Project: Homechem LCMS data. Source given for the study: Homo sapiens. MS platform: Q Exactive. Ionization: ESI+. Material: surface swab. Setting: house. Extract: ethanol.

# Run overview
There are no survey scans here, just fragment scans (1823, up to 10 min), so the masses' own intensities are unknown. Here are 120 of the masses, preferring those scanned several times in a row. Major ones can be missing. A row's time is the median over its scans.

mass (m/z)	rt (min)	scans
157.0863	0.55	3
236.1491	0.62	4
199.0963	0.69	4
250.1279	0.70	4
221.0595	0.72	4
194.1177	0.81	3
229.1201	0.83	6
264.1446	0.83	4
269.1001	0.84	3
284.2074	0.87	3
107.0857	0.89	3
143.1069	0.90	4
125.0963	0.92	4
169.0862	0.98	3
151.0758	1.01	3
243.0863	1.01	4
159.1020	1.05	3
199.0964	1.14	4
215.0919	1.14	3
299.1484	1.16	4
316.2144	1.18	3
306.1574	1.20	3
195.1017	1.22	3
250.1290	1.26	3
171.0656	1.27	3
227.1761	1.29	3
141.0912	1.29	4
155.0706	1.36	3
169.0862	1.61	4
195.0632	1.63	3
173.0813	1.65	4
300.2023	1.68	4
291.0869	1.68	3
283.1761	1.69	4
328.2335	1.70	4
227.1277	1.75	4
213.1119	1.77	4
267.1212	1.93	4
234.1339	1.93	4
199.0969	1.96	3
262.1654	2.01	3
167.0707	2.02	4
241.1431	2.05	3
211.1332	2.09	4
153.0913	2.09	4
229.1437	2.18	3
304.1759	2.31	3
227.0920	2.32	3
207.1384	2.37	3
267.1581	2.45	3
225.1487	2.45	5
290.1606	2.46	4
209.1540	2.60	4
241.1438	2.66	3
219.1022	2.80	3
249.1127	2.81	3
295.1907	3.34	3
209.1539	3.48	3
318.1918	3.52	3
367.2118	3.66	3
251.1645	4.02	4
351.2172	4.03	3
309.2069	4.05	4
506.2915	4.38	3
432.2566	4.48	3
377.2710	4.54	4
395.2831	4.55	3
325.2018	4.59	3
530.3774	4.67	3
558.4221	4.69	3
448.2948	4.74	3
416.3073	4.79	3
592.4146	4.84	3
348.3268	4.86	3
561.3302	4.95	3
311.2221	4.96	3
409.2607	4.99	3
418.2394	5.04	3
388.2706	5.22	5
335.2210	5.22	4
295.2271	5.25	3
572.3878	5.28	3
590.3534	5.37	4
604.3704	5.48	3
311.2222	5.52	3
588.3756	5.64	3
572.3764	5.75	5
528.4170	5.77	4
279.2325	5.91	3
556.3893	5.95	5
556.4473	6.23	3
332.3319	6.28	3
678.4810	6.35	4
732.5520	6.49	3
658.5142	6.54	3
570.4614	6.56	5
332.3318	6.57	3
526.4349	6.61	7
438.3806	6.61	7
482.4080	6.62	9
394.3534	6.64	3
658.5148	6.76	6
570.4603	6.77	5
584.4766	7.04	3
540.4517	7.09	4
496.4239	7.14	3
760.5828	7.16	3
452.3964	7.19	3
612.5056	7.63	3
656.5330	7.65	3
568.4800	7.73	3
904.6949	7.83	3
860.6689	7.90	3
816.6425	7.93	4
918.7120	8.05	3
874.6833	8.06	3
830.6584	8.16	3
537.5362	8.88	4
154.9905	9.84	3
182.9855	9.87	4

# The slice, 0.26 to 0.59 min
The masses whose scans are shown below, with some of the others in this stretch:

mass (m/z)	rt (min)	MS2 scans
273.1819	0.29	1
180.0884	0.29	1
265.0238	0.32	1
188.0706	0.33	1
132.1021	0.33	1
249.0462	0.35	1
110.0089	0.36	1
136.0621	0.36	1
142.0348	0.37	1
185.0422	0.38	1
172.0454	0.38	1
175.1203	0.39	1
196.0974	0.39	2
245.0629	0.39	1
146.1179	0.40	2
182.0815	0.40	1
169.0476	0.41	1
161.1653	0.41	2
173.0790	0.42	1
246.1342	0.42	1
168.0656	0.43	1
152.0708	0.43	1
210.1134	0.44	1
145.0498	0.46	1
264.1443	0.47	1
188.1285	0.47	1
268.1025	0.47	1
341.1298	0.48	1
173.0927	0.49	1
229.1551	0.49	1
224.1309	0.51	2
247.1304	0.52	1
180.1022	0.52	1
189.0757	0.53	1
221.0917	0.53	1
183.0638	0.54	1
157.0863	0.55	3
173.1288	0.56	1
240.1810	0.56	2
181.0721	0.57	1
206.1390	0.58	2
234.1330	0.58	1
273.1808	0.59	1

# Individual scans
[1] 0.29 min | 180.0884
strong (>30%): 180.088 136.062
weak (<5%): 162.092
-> Tentative composition C7H10N5O+.
Peak formulas, by exact mass:
136.062 C5H6N5+ loss of C2H4O
180.088 precursor
Chance of each structure for C7H9N5O [M+H]+:
2-(6-aminopurin-9-yl)ethanol, Nc1ncnc2c1ncn2CCO 0.29
2-(6-imino-7H-purin-1-yl)ethanol, N=c1c2[nH]cnc2ncn1CCO 0.11
other 0.60

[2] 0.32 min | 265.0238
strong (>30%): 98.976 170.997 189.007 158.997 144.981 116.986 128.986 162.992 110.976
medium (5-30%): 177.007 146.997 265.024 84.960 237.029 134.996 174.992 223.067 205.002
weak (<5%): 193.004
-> Reads as calcium adduct ion (CaC7H13O8+).

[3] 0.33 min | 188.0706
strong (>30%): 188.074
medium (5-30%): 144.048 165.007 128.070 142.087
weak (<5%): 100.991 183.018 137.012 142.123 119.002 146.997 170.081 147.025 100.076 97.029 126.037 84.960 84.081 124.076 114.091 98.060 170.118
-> Small ions: 124.076 C7H10NO+, 114.091 C6H12NO+.

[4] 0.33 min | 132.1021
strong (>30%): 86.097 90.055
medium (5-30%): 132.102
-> Tentatively Leucine, CC(C)CC(N)C(=O)O or a related isomer (C6H13NO2, [M+H]+).
Peak formulas, by exact mass:
86.097 C5H12N+ loss of CH2O2
90.055 C3H8NO2+ loss of C3H6
132.102 precursor

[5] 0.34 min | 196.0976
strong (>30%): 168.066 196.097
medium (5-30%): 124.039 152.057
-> Likely formula C10H14NO3 ([M]+, ion C10H14NO3+).
Peak formulas, by exact mass:
124.039 C6H6NO2+ loss of C4H8O
168.066 C8H10NO3+ loss of C2H4
196.097 precursor
Chance of each structure for C10H14NO3 [M]+:
CCOC(=O)c1ccc[n+](CCO)c1 (in silico) 0.17
CCOC(=O)c1cc[n+](CCO)cc1 (in silico) 0.04
other 0.79

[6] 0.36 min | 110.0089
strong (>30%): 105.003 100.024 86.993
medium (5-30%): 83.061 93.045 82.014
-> Reads as magnesium adduct ion (MgC3H4NO2+).

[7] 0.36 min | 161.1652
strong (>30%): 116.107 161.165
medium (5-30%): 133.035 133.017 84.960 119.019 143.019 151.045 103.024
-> Likely formula C8H20N2O ([M+H]+, ion C8H21N2O+).
Peak formulas, by exact mass:
116.107 C6H14NO+ loss of C2H7N
161.165 precursor
Chance of each structure for C8H20N2O [M+H]+:
2-[2-(dimethylamino)ethoxy]-N,N-dimethylethanamine, CN(C)CCOCCN(C)C 0.17
other 0.83

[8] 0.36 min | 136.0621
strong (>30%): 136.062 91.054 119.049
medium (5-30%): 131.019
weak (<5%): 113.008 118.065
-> Composition C5H6N5+; not identified further.

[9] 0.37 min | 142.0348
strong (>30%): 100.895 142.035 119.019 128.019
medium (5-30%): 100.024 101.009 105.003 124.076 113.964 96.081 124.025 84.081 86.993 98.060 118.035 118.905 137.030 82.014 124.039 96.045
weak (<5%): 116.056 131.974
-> Reads as magnesium adduct ion (MgC4H8NO3+).

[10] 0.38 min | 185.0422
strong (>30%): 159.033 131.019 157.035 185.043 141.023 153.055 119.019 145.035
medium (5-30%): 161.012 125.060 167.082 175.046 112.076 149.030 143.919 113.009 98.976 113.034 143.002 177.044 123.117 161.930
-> Composition C6H10NaO5+; not identified further. This ion alone may not settle the call. Much of the strong signal is not assigned to this ion.

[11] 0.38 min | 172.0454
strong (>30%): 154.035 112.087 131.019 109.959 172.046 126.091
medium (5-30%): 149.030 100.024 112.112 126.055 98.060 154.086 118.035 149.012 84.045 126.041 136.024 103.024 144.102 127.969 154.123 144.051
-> Mass differences fit H2O to 154.035.

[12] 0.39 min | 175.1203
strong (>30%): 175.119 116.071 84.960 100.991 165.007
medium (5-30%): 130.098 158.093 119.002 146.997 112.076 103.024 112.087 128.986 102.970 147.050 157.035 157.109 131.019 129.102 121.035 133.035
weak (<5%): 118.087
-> Mass differences fit NH3 to 158.093, CH3NO to 130.098. Small ions: 158.093 C6H12N3O2+, 157.109 C6H13N4O+, 130.098 C5H12N3O+, 129.102 C6H13N2O+, 118.087 C5H12NO2+, 116.071 C5H10NO2+, 112.087 C5H10N3+.

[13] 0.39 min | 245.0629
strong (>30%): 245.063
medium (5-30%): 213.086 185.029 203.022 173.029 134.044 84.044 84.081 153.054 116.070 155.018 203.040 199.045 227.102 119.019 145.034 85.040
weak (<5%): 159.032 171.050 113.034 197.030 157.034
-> Small ions: 113.034 C4H5N2O2+, 85.040 C3H5N2O+, 84.044 C4H6NO+.

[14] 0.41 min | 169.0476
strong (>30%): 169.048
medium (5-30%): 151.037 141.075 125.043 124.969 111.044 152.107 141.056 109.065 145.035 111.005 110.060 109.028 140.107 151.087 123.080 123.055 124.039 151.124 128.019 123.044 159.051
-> Likely formula C6H10O4 ([M+Na]+, ion C6H10NaO4+).

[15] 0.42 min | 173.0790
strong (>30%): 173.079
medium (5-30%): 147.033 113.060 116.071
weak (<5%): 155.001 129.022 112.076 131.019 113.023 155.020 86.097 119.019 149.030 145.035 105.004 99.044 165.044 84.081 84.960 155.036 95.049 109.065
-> Small ions: 116.071 C5H10NO2+, 113.060 C6H9O2+, 113.023 C5H5O3+, 99.044 C5H7O2+.

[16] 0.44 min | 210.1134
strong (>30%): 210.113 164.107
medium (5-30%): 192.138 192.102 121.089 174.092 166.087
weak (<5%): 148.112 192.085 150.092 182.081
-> Tentatively 2-(2-hydroxyethylamino)-3-phenylpropanoic acid, O=C(O)C(Cc1ccccc1)NCCO or a related isomer (C11H15NO3, [M+H]+).
Peak formulas, by exact mass:
121.089 C8H11N+•
148.112 C10H14N+ loss of CH2O3
150.092 C9H12NO+ loss of C2H4O2
164.107 C10H14NO+ loss of CH2O2
166.087 C9H12NO2+ loss of C2H4O
174.092 C11H12NO+ loss of 2 H2O
182.081 C9H12NO3+ loss of C2H4
192.102 C11H14NO2+ loss of H2O
210.113 precursor
Chance of each structure for C11H15NO3 [M+H]+:
2-(2-hydroxyethylamino)-3-phenylpropanoic acid, O=C(O)C(Cc1ccccc1)NCCO 0.36
other 0.64

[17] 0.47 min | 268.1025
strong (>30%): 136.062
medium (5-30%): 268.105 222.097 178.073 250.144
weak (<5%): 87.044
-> Tentative composition C10H14N5O4+.
Peak formulas, by exact mass:
87.044 C4H7O2+
136.062 C5H6N5+
178.073 C7H8N5O+ loss of C3H6O3
268.105 precursor

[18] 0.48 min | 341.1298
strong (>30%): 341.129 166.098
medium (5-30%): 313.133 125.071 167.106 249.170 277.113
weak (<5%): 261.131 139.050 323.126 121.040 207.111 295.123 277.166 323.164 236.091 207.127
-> Mass differences fit CH2O2 + H2O to 277.113. Small ions: 166.098 C8H12N3O+, 139.050 C6H7N2O2+, 125.071 C6H9N2O+.

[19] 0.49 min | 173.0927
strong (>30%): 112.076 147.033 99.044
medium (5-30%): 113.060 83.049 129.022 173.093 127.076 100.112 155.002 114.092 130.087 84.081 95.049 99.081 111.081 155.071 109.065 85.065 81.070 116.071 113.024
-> Tentative composition C7H13N2O3+. This spectrum alone may not be enough to confirm it.
Peak formulas, by exact mass:
81.070 C6H9+ loss of CH4N2O3
83.049 C5H7O+ loss of C2H6N2O2
84.081 C5H10N+ loss of C2H3NO3
85.065 C5H9O+ loss of C2H4N2O2
95.049 C6H7O+ loss of CH6N2O2
99.044 C5H7O2+ loss of C2H6N2O
99.081 C6H11O+ loss of CH2N2O2
112.076 C6H10NO+ loss of CH3NO2
113.024 C5H5O3+ loss of C2H8N2
113.060 C6H9O2+ loss of CH4N2O
114.092 C6H12NO+ loss of CHNO2
116.071 C5H10NO2+ loss of C2H3NO
130.087 C6H12NO2+ loss of HNCO
173.093 precursor

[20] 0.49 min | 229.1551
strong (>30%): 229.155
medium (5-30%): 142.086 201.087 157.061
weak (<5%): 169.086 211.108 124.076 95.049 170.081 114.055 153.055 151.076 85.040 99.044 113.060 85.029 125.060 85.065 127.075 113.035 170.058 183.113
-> Tentative composition C11H21N2O3+.
Peak formulas, by exact mass:
85.029 C4H5O2+
85.040 C3H5N2O+
85.065 C5H9O+
95.049 C6H7O+
99.044 C5H7O2+
113.035 C4H5N2O2+
113.060 C6H9O2+
114.055 C5H8NO2+
124.076 C7H10NO+
125.060 C7H9O2+
127.075 C7H11O2+
142.086 C7H12NO2+ loss of C4H9NO
151.076 C9H11O2+
157.061 C6H9N2O3+ loss of C5H12
169.086 C9H13O3+ loss of C2H8N2
170.081 C8H12NO3+ loss of C3H9N
183.113 C9H15N2O2+ loss of C2H6O
229.155 precursor

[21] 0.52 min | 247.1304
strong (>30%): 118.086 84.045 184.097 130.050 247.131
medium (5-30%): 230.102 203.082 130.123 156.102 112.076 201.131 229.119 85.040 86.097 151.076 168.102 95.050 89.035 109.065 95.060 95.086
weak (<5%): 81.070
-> Mass differences fit C5H7NO3 to 118.086. Small ions: 156.102 C8H14NO2+, 151.076 C9H11O2+, 130.123 C7H16NO+, 130.050 C5H8NO3+, 118.086 C5H12NO2+, 112.076 C6H10NO+, 109.065 C7H9O+, 95.086 C7H11+, 95.060 C5H7N2+, 95.050 C6H7O+, 86.097 C5H12N+, 85.040 C3H5N2O+, 84.045 C4H6NO+. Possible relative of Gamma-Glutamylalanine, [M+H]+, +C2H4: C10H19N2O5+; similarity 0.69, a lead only.

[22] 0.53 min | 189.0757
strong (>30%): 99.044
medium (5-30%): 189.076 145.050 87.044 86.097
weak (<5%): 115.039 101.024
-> Tentative composition C8H13O5+.
Peak formulas, by exact mass:
87.044 C4H7O2+
99.044 C5H7O2+ loss of C3H6O3
101.024 C4H5O3+ loss of C4H8O2
115.039 C5H7O3+ loss of C3H6O2
145.050 C6H9O4+ loss of C2H4O
189.076 precursor

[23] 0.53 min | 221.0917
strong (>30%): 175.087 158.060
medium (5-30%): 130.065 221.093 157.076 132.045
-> Tentatively Oxindolylalanine, NC(CC1C(=O)Nc2ccccc21)C(=O)O (C11H12N2O3, [M+H]+).
Peak formulas, by exact mass:
130.065 C9H8N+ loss of C2H5NO3
132.045 C8H6NO+ loss of C3H7NO2
157.076 C10H9N2+ loss of CH2O2 + H2O
158.060 C10H8NO+ loss of CH5NO2
175.087 C10H11N2O+ loss of CH2O2
221.093 precursor
Chance of each structure for C11H12N2O3 [M+H]+:
Oxindolylalanine, NC(CC1C(=O)Nc2ccccc21)C(=O)O 0.64
O=C(O)C1CC2c3ccccc3NOC2N1 0.04
2-(3-amino-2-oxo-3,4-dihydro-1H-quinolin-4-yl)acetic acid, NC1C(=O)Nc2ccccc2C1CC(=O)O 0.04
O=C(O)C1CC2(O)c3ccccc3NC2N1 0.03
other 0.25

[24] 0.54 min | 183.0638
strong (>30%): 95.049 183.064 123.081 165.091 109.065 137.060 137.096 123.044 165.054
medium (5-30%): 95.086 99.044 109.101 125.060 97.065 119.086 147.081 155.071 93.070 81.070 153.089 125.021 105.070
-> Mass differences fit H2O to 165.054. Small ions: 155.071 C8H11O3+, 125.060 C7H9O2+, 123.044 C7H7O2+, 109.065 C7H9O+, 105.070 C8H9+, 99.044 C5H7O2+, 97.065 C6H9O+, 95.086 C7H11+, 95.049 C6H7O+, 93.070 C7H9+, 81.070 C6H9+.

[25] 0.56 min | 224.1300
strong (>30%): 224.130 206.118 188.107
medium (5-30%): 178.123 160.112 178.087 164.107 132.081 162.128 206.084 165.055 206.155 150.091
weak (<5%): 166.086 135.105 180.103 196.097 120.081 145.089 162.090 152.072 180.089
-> Small ions: 164.107 C10H14NO+, 162.128 C11H16N+, 160.112 C11H14N+, 150.091 C9H12NO+, 132.081 C9H10N+, 120.081 C8H10N+.

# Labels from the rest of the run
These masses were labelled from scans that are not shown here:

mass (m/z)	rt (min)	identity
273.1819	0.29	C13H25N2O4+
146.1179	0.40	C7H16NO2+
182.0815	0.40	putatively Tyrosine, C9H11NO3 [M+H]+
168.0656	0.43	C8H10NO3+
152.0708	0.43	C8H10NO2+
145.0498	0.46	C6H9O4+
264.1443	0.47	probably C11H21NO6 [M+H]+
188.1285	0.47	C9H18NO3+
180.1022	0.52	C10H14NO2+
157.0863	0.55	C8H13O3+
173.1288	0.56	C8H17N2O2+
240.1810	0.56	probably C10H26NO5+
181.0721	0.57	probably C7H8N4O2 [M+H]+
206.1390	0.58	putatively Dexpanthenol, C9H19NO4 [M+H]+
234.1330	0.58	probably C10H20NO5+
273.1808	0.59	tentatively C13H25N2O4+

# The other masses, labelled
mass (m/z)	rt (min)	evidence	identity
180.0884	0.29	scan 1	tentatively C7H10N5O+
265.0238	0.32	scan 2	probably a calcium adduct ion
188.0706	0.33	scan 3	unknown
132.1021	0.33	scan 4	tentatively Leucine or an isomer, C6H13NO2 [M+H]+
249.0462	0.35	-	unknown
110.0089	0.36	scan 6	probably a magnesium adduct ion
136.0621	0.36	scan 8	probably C5H6N5+
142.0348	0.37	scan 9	probably a magnesium adduct ion
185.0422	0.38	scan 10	probably C6H10NaO5+ (the spectrum may be mixed)
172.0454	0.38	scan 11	unknown
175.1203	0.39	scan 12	unknown
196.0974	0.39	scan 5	probably C10H14NO3 [M]+
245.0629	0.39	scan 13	unknown
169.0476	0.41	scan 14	probably C6H10O4 [M+Na]+
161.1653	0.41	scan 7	probably C8H20N2O [M+H]+
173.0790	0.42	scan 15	unknown
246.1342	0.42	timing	probably [M+H-H2O]+ of the molecule that gives 264.1443 (C11H21NO6)
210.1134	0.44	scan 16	tentatively 2-(2-hydroxyethylamino)-3-phenylpropanoic acid or an isomer, C11H15NO3 [M+H]+
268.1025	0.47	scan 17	tentatively C10H14N5O4+
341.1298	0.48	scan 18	unknown
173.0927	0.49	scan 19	tentatively C7H13N2O3+
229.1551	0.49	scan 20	tentatively C11H21N2O3+
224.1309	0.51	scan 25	unknown
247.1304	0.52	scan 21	unknown
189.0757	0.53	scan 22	tentatively C8H13O5+
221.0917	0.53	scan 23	tentatively Oxindolylalanine, C11H12N2O3 [M+H]+
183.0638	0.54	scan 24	unknown

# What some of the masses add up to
- At 0.47 min, 2 masses probably come from one molecule, C11H21NO6: 264.1443 [M+H]+ and 246.1342 [M+H-H2O]+.